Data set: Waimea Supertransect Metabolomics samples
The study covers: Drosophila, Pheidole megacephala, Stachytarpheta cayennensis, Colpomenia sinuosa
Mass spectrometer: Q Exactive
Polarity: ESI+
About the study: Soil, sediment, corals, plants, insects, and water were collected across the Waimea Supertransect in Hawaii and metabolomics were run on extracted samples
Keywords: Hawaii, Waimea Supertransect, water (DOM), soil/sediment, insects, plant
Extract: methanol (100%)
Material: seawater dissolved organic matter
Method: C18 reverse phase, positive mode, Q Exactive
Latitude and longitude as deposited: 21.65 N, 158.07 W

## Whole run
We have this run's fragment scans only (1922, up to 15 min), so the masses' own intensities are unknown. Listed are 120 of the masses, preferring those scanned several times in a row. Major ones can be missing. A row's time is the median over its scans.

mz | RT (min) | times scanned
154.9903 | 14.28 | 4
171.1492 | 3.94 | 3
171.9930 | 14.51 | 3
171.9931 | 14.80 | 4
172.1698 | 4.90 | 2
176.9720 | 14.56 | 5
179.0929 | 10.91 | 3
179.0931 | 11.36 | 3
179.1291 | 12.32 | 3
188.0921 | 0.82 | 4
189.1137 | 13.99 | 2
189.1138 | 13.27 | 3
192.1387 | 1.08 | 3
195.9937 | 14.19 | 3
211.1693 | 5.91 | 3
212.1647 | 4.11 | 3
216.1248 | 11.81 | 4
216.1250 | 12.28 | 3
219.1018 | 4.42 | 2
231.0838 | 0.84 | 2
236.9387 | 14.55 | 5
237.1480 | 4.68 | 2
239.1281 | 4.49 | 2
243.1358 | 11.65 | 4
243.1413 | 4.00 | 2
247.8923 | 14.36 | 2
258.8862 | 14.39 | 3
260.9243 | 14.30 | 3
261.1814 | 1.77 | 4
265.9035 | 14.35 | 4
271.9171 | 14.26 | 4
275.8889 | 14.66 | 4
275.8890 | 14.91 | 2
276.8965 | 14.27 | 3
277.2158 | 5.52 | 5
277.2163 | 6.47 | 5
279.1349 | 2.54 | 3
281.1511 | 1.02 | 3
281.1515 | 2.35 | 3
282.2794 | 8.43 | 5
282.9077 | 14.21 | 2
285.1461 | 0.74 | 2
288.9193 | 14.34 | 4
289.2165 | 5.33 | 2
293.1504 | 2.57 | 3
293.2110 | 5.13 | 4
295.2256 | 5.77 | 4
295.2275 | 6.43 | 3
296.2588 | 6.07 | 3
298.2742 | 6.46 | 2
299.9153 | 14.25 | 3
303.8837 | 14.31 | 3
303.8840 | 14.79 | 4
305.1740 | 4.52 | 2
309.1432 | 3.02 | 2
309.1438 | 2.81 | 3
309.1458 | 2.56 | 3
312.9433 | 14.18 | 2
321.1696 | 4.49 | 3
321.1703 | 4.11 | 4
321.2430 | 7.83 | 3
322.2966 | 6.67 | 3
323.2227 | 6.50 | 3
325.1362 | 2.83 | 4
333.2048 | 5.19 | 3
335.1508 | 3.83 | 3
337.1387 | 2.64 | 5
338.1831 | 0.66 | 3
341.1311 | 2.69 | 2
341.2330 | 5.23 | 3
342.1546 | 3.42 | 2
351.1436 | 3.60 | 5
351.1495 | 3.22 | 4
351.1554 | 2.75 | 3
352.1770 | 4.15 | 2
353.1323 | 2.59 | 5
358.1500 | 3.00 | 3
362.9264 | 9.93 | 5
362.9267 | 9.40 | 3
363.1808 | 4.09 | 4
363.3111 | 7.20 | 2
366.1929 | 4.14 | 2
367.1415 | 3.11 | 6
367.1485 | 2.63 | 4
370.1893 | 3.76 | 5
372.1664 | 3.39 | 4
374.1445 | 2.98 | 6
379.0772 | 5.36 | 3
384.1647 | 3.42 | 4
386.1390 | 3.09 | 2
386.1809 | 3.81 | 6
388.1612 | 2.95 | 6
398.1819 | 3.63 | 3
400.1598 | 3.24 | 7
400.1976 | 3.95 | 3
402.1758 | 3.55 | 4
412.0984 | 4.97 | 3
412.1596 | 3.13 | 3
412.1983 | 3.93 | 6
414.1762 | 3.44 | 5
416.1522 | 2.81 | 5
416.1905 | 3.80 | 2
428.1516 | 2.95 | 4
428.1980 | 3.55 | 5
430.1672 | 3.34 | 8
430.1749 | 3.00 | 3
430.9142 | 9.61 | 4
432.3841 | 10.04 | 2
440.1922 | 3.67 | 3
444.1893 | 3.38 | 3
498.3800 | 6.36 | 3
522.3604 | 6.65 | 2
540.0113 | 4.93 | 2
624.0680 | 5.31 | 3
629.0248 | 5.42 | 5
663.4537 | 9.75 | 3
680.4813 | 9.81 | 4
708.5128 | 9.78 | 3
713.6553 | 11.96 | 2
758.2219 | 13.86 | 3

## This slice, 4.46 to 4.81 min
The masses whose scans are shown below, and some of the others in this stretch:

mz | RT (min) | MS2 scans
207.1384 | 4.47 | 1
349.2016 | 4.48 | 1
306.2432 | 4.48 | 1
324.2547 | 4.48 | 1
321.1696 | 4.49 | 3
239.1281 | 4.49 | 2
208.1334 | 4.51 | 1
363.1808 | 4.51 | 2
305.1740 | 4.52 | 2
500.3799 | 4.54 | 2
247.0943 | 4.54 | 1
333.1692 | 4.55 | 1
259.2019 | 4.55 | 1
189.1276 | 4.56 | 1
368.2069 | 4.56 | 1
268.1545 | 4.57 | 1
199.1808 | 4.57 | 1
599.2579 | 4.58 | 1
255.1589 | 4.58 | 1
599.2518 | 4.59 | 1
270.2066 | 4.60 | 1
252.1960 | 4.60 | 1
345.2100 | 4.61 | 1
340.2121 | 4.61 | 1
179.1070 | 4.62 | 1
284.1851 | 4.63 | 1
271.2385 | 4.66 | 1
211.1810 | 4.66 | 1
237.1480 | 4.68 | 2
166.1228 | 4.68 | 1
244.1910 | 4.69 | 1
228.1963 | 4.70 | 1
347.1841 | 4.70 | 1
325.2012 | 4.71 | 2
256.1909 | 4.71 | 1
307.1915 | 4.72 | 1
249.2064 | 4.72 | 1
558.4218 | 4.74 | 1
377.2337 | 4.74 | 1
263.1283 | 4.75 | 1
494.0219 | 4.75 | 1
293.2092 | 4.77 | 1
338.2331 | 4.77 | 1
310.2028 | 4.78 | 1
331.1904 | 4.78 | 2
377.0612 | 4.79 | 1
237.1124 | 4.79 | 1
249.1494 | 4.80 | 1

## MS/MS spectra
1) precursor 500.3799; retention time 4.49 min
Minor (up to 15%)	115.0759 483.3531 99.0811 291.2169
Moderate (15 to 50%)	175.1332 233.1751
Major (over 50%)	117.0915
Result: [M+NH4]+ of C24H50O9; best candidate, uncertain: PPG (8), CC(O)COC(C)COC(C)COC(C)COC(C)COC(C)COC(C)COC(C)CO. Estimated probability 0.66. Likely class: Organooxygen compounds.
Chance of each structure for C24H50O9 [M+NH4]+: PPG (8), CC(O)COC(C)COC(C)COC(C)COC(C)COC(C)COC(C)COC(C)CO 66%; OCCCOCCCOCCCOCCCOCCCOCCCOCCCOCCCO 5%; CC(O)COC(C)COC(C)COC(C)COCC(C)OCC(C)OCC(C)OCC(C)O 4%; other 25%
Fragment ions: 483.3531: C24H51O9+ (loss of NH3); 233.1751: C12H25O4+; 175.1332: C9H19O3+; 117.0915: C6H13O2+; 115.0759: C6H11O2+; 99.0811: C6H11O+

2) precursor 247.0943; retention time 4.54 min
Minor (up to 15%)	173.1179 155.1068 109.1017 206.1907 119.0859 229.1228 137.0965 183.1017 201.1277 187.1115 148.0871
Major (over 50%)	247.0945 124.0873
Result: Ion C12H16NaO4+, likely [M+Na]+ of C12H16O4; structure open. This scan alone may not settle the call. Estimated probability 0.81.
Fragment ions: 247.0945: C12H16NaO4+ precursor; 183.1017: C10H15O3+ (loss of C2HNaO); 155.1068: C9H15O2+ (loss of C3HNaO2); 137.0965: C9H13O+ (loss of C3H3NaO3); 119.0859: C9H11+ (loss of C3H5NaO4); 109.1017: C8H13+ (loss of C4H3NaO4)

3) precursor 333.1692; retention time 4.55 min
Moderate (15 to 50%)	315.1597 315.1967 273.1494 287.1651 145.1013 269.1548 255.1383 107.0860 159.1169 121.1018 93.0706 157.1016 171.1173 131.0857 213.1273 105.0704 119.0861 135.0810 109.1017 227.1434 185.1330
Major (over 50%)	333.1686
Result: Precursor loses H2O to 315.1597, CH2O2 to 287.1651, C2H4O2 to 273.1494, CH2O2 + H2O to 269.1548. By mass alone: 171.1173 C13H15+, 159.1169 C12H15+, 157.1016 C12H13+, 145.1013 C11H13+, 135.0810 C9H11O+, 131.0857 C10H11+, 121.1018 C9H13+, 119.0861 C9H11+, 109.1017 C8H13+, 107.0860 C8H11+, 105.0704 C8H9+, 93.0706 C7H9+. Formula: undetermined. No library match.

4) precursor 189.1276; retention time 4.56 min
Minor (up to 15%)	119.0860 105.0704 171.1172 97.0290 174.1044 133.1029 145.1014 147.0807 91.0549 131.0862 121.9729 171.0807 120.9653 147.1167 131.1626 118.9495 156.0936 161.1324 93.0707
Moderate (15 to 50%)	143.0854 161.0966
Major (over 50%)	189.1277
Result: Precursor loses H2O to 171.1172, C2H4 to 161.0966, C3H6 to 147.0807, C2H6O to 143.0854. By mass alone: 171.1172 C13H15+, 145.1014 C11H13+, 131.0862 C10H11+, 119.0860 C9H11+, 105.0704 C8H9+, 93.0707 C7H9+, 91.0549 C7H7+. Possible markers: 91.0549 (benzyl or tropylium). Formula: undetermined. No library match.

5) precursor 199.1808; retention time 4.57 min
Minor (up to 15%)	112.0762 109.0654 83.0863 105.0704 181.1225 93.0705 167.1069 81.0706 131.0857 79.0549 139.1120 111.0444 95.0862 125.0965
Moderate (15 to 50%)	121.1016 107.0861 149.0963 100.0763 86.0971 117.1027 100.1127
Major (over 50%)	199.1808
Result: Ion C11H23N2O+, likely [M+H]+ of C11H22N2O; structure open. Estimated probability 0.85.
Fragment ions: 199.1808: C11H23N2O+ precursor; 139.1120: C9H15O+ (loss of C2H8N2); 125.0965: C8H13O+ (loss of C3H10N2); 121.1016: C9H13+; 117.1027: C5H13N2O+ (loss of C6H10); 112.0762: C6H10NO+ (loss of C5H13N); 109.0654: C7H9O+; 107.0861: C8H11+; 105.0704: C8H9+; 100.1127: C6H14N+ (loss of C5H9NO); 100.0763: C5H10NO+ (loss of C6H13N); 95.0862: C7H11+ (loss of C4H12N2O); 93.0705: C7H9+; 86.0971: C5H12N+ (loss of C6H11NO); 83.0863: C6H11+ (loss of C5H12N2O); 81.0706: C6H9+ (loss of C5H14N2O); 79.0549: C6H7+

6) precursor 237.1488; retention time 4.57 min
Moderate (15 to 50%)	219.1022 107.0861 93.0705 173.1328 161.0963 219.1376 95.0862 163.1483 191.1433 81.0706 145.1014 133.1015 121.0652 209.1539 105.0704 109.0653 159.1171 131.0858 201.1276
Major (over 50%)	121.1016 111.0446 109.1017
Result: Composition C14H21O3+; not identified further. Estimated probability 1.00.
Fragment ions: 209.1539: C13H21O2+ (loss of CO); 201.1276: C14H17O+ (loss of 2 H2O); 191.1433: C13H19O+ (loss of CH2O2); 173.1328: C13H17+ (loss of CH2O2 + H2O); 163.1483: C12H19+ (loss of C2H2O3); 161.0963: C11H13O+ (loss of C3H8O2); 159.1171: C12H15+ (loss of C2H6O3); 145.1014: C11H13+ (loss of C3H8O3); 133.1015: C10H13+ (loss of C4H8O3); 131.0858: C10H11+ (loss of C4H10O3); 121.1016: C9H13+ (loss of C5H8O3); 121.0652: C8H9O+ (loss of C6H12O2); 111.0446: C6H7O2+ (loss of C8H14O); 109.1017: C8H13+ (loss of C6H8O3); 109.0653: C7H9O+ (loss of C7H12O2); 107.0861: C8H11+ (loss of C6H10O3); 105.0704: C8H9+ (loss of C6H12O3); 95.0862: C7H11+ (loss of C7H10O3); 93.0705: C7H9+ (loss of C7H12O3); 81.0706: C6H9+ (loss of C8H12O3)

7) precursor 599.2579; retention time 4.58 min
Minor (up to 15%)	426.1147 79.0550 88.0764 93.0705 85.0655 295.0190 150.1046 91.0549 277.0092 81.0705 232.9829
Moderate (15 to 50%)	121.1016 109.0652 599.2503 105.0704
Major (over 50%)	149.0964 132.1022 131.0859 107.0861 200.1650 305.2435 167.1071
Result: By mass alone: 131.0859 C10H11+, 121.1016 C9H13+, 109.0652 C7H9O+, 107.0861 C8H11+, 105.0704 C8H9+, 93.0705 C7H9+, 91.0549 C7H7+, 88.0764 C4H10NO+, 85.0655 C5H9O+, 81.0705 C6H9+, 79.0550 C6H7+. Formula: undetermined. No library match.

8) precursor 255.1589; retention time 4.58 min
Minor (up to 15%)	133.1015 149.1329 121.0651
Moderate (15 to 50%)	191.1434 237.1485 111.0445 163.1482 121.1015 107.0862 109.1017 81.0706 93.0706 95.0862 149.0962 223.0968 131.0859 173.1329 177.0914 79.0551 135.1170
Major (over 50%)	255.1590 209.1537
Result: Ion C14H23O4+, likely [M+H]+ of C14H22O4; structure open. Estimated probability 0.83.
Fragment ions: 255.1590: C14H23O4+ precursor; 209.1537: C13H21O2+ (loss of CH2O2); 191.1434: C13H19O+ (loss of CH2O2 + H2O); 177.0914: C11H13O2+; 173.1329: C13H17+; 163.1482: C12H19+ (loss of C2H4O4); 149.1329: C11H17+ (loss of C3H6O4); 149.0962: C10H13O+ (loss of C4H10O3); 135.1170: C10H15+ (loss of C4H8O4); 133.1015: C10H13+ (loss of C4H10O4); 131.0859: C10H11+; 121.1015: C9H13+ (loss of C5H10O4); 121.0651: C8H9O+ (loss of C6H14O3); 111.0445: C6H7O2+ (loss of C8H16O2); 109.1017: C8H13+ (loss of C6H10O4); 107.0862: C8H11+ (loss of C6H12O4); 95.0862: C7H11+ (loss of C7H12O4); 93.0706: C7H9+ (loss of C7H14O4); 81.0706: C6H9+ (loss of C8H14O4); 79.0551: C6H7+ (loss of C8H16O4)

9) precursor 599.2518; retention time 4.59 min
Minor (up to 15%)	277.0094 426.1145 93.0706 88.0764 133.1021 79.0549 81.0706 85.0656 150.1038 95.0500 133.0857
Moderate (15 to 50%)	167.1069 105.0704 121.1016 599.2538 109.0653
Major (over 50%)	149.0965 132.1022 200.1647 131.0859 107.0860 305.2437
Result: By mass alone: 133.1021 C10H13+, 131.0859 C10H11+, 121.1016 C9H13+, 109.0653 C7H9O+, 107.0860 C8H11+, 105.0704 C8H9+, 95.0500 C6H7O+, 93.0706 C7H9+, 88.0764 C4H10NO+, 85.0656 C5H9O+, 81.0706 C6H9+, 79.0549 C6H7+. Formula: undetermined. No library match.

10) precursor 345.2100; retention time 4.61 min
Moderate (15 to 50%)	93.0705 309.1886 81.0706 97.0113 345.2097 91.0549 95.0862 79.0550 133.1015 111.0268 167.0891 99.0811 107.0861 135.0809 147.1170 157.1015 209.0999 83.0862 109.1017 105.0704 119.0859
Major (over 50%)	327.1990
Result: Ranked ion formulas (unconfirmed): C18H33O4S+, score 0.61. Top candidate: [M+H]+ of C18H32O4S. If C18H33O4S+: fragment formulas: 327.1990 C18H31O3S+, 309.1886 C18H29O2S+, 167.0891 C10H15S+, 157.1015 C12H13+, 147.1170 C11H15+, 135.0809 C9H11O+, 133.1015 C10H13+, 119.0859 C9H11+, 111.0268 C6H7S+, 109.1017 C8H13+, 107.0861 C8H11+, 105.0704 C8H9+, 99.0811 C6H11O+, 97.0113 C5H5S+, 95.0862 C7H11+, 93.0705 C7H9+, 91.0549 C7H7+, 83.0862 C6H11+, 81.0706 C6H9+, 79.0550 C6H7+. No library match.

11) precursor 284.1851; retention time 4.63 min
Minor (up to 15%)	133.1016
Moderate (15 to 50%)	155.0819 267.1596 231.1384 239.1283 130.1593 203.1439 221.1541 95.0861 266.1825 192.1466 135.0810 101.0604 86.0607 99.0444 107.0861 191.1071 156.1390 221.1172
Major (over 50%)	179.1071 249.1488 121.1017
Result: Best ion formula, uncertain: C15H26NO4+. Estimated probability 0.84.
Fragment ions: 267.1596: C15H23O4+ (loss of NH3); 249.1488: C15H21O3+ (loss of H2O + NH3); 239.1283: C13H19O4+ (loss of C2H7N); 231.1384: C15H19O2+ (loss of 2 H2O + NH3); 221.1541: C14H21O2+ (loss of CH5NO2); 221.1172: C13H17O3+; 203.1439: C14H19O+; 191.1071: C12H15O2+; 179.1071: C11H15O2+ (loss of C4H11NO2); 156.1390: C9H18NO+ (loss of C6H8O3); 135.0810: C9H11O+ (loss of C6H15NO3); 133.1016: C10H13+ (loss of C5H13NO4); 130.1593: C8H20N+ (loss of C7H6O4); 121.1017: C9H13+ (loss of C6H13NO4); 107.0861: C8H11+ (loss of C7H15NO4); 101.0604: C5H9O2+ (loss of C10H17NO2); 99.0444: C5H7O2+ (loss of C10H19NO2); 95.0861: C7H11+ (loss of C8H15NO4); 86.0607: C4H8NO+ (loss of C11H18O3)

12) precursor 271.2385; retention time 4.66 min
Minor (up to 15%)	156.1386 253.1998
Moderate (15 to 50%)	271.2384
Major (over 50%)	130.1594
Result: Ion C15H31N2O2+, likely [M+H]+ of C15H30N2O2; structure open. Estimated probability 0.73.
Chance of each structure for C15H30N2O2 [M+H]+: 1,1-dibutyl-3-(4-hydroxycyclohexyl)urea, CCCCN(CCCC)C(=O)NC1CCC(O)CC1 37%; 3-(4-hydroxycyclohexyl)-1,1-bis(2-methylpropyl)urea, CC(C)CN(CC(C)C)C(=O)NC1CCC(O)CC1 7%; other 56%
Fragment ions: 271.2384: C15H31N2O2+ precursor; 156.1386: C9H18NO+ (loss of C6H13NO); 130.1594: C8H20N+ (loss of C7H11NO2)

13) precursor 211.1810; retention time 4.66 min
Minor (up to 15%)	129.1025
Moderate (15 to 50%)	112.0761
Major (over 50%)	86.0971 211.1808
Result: Likely N-cyclohexylpiperidine-1-carboxamide, O=C(NC1CCCCC1)N1CCCCC1 (C12H22N2O, [M+H]+). Estimated probability 0.72.
Chance of each structure for C12H22N2O [M+H]+: N-cyclohexylpiperidine-1-carboxamide, O=C(NC1CCCCC1)N1CCCCC1 72%; other 28%
Fragment ions: 211.1808: C12H23N2O+ precursor; 129.1025: C6H13N2O+ from *NC(=O)N1CCCCC1; 112.0761: C6H10NO+ from *C(=O)N1CCCCC1; 86.0971: C5H12N+ from *N1CCCCC1

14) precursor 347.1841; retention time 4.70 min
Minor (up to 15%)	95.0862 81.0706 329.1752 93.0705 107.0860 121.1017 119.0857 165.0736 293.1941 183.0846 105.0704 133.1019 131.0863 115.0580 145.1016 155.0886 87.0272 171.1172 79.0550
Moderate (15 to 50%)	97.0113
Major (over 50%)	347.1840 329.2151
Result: Composition C18H28NaO5+; not identified further. Another ion of the same compound would help confirm this. Estimated probability 0.96.
Fragment ions: 347.1840: C18H28NaO5+ precursor; 329.1752: C18H26NaO4+ (loss of H2O); 171.1172: C13H15+; 145.1016: C11H13+; 133.1019: C10H13+; 131.0863: C10H11+; 121.1017: C9H13+; 119.0857: C9H11+; 107.0860: C8H11+; 105.0704: C8H9+; 95.0862: C7H11+; 93.0705: C7H9+; 81.0706: C6H9+; 79.0550: C6H7+

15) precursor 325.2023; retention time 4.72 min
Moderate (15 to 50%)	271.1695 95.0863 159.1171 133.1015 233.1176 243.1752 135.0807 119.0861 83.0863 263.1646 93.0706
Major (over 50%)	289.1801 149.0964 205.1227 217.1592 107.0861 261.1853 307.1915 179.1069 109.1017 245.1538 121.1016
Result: Composition C18H29O5+; not identified further. Estimated probability 1.00.
Fragment ions: 307.1915: C18H27O4+ (loss of H2O); 289.1801: C18H25O3+ (loss of 2 H2O); 271.1695: C18H23O2+ (loss of 3 H2O); 263.1646: C16H23O3+ (loss of C2H6O2); 261.1853: C17H25O2+ (loss of CH2O2 + H2O); 245.1538: C16H21O2+; 243.1752: C17H23O+; 217.1592: C15H21O+ (loss of C3H8O4); 205.1227: C13H17O2+ (loss of C5H12O3); 179.1069: C11H15O2+ (loss of C7H14O3); 159.1171: C12H15+ (loss of C6H14O5); 149.0964: C10H13O+ (loss of C8H16O4); 135.0807: C9H11O+ (loss of C9H18O4); 133.1015: C10H13+ (loss of C8H16O5); 121.1016: C9H13+; 119.0861: C9H11+; 109.1017: C8H13+; 107.0861: C8H11+; 95.0863: C7H11+; 93.0706: C7H9+; 83.0863: C6H11+

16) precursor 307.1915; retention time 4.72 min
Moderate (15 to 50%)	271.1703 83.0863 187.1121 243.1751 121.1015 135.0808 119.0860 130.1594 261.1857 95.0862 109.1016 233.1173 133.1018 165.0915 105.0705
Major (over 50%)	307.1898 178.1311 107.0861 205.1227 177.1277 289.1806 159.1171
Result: Precursor loses 2 H2O to 271.1703. By mass alone: 159.1171 C12H15+, 133.1018 C10H13+, 130.1594 C8H20N+, 121.1015 C9H13+, 119.0860 C9H11+, 109.1016 C8H13+, 107.0861 C8H11+, 105.0705 C8H9+, 95.0862 C7H11+, 83.0863 C6H11+. Formula: undetermined. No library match.

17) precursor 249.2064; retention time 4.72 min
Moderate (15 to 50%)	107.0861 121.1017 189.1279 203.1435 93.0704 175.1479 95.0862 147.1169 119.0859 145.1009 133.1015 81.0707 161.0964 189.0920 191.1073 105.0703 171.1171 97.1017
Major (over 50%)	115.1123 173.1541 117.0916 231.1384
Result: Ion C13H29O4+, likely [M+H]+ of C13H28O4; structure open. Estimated probability 0.79. Likely class: Organooxygen compounds.
Fragment ions: 173.1541: C10H21O2+ (loss of C3H8O2); 147.1169: C11H15+; 133.1015: C10H13+; 121.1017: C9H13+; 119.0859: C9H11+; 117.0916: C6H13O2+ (loss of C7H16O2); 115.1123: C7H15O+ (loss of C6H14O3); 107.0861: C8H11+; 105.0703: C8H9+; 97.1017: C7H13+; 95.0862: C7H11+; 93.0704: C7H9+; 81.0707: C6H9+

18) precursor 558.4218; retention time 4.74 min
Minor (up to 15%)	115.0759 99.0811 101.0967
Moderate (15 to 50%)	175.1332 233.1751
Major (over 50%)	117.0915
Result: [M+NH4]+ of C27H56O10; best candidate, uncertain: PPG (9), CC(O)COC(C)COC(C)COC(C)COC(C)COC(C)COC(C)COC(C)COC(C)CO. Estimated probability 0.56. Likely class: Organooxygen compounds.
Chance of each structure for C27H56O10 [M+NH4]+: PPG (9), CC(O)COC(C)COC(C)COC(C)COC(C)COC(C)COC(C)COC(C)COC(C)CO 56%; other 44%
Fragment ions: 233.1751: C12H25O4+; 175.1332: C9H19O3+; 117.0915: C6H13O2+; 115.0759: C6H11O2+; 101.0967: C6H13O+; 99.0811: C6H11O+

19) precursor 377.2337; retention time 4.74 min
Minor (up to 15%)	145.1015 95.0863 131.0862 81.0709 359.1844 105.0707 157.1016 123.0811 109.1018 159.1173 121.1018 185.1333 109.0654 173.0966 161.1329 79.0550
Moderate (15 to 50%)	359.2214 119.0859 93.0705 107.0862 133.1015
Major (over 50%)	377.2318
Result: Composition C22H33O5+; not identified further. Estimated probability 0.97.
Fragment ions: 377.2318: C22H33O5+ precursor; 185.1333: C14H17+ (loss of C8H16O5); 173.0966: C12H13O+; 161.1329: C12H17+; 159.1173: C12H15+; 157.1016: C12H13+; 145.1015: C11H13+; 133.1015: C10H13+; 131.0862: C10H11+; 123.0811: C8H11O+; 121.1018: C9H13+; 119.0859: C9H11+; 109.1018: C8H13+; 109.0654: C7H9O+; 107.0862: C8H11+; 105.0707: C8H9+; 95.0863: C7H11+; 93.0705: C7H9+; 81.0709: C6H9+; 79.0550: C6H7+

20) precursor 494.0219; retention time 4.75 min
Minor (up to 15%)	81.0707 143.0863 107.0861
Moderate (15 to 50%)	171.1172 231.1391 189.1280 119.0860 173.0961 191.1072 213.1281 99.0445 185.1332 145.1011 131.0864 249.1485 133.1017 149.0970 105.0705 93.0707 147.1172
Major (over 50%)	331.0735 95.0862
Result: By mass alone: 171.1172 C13H15+, 149.0970 C10H13O+, 147.1172 C11H15+, 145.1011 C11H13+, 143.0863 C11H11+, 133.1017 C10H13+, 131.0864 C10H11+, 119.0860 C9H11+, 107.0861 C8H11+, 105.0705 C8H9+, 99.0445 C5H7O2+, 95.0862 C7H11+, 93.0707 C7H9+, 81.0707 C6H9+. Formula: undetermined. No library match.

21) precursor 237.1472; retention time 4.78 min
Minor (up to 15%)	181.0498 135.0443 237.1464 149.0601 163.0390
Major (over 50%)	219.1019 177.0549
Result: Best ion formula, uncertain: C14H21O3+. Much of the strong signal is not assigned to this ion.

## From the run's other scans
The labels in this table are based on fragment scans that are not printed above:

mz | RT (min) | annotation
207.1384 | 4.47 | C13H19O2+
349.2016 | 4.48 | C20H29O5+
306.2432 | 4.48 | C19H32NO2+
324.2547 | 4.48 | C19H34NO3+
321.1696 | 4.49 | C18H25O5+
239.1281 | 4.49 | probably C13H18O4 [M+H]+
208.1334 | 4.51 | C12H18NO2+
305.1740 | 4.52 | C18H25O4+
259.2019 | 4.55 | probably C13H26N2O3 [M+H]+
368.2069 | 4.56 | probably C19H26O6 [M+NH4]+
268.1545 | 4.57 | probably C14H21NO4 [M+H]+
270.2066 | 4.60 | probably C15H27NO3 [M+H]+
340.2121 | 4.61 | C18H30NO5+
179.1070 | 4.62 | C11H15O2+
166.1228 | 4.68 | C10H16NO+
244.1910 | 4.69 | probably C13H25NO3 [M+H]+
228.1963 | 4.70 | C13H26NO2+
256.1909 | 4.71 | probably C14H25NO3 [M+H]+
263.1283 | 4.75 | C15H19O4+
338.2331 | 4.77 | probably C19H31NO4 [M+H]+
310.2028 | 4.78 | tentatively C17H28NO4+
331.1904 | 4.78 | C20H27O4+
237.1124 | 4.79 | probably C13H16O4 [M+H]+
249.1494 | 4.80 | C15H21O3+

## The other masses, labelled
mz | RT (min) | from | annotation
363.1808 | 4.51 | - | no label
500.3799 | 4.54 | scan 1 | tentatively PPG (8), C24H50O9 [M+NH4]+, usually a lab contaminant
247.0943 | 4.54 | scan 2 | probably C12H16O4 [M+Na]+
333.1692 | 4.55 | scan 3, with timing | probably [M+H-H2O]+ of the molecule that gives 368.2069 (C19H26O6)
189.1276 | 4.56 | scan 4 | no label
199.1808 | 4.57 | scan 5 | probably C11H22N2O [M+H]+
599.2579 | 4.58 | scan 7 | no label
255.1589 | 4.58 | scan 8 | probably C14H22O4 [M+H]+
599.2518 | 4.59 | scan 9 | no label
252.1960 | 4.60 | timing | probably [M+H-H2O]+ of the molecule that gives 270.2066 (C15H27NO3)
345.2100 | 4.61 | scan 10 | no label
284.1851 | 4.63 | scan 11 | tentatively C15H26NO4+
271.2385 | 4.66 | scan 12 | probably C15H30N2O2 [M+H]+
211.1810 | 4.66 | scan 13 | likely N-cyclohexylpiperidine-1-carboxamide, C12H22N2O [M+H]+, usually a lab contaminant
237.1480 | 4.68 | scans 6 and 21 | C14H21O3+
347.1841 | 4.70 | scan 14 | probably C18H28NaO5+
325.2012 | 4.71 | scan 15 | C18H29O5+
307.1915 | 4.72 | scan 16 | no label
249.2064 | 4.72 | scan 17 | probably C13H28O4 [M+H]+
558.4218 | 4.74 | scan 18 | tentatively PPG (9), C27H56O10 [M+NH4]+, usually a lab contaminant
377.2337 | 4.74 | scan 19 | C22H33O5+
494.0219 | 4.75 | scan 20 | no label
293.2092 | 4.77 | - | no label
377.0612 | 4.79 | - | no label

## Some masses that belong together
- At 4.56 min, 2 masses probably come from one molecule, C19H26O6: 368.2069 [M+NH4]+ and 333.1692 [M+H-H2O]+.
- At 4.60 min, 2 masses probably come from one molecule, C15H27NO3: 270.2066 [M+H]+ and 252.1960 [M+H-H2O]+.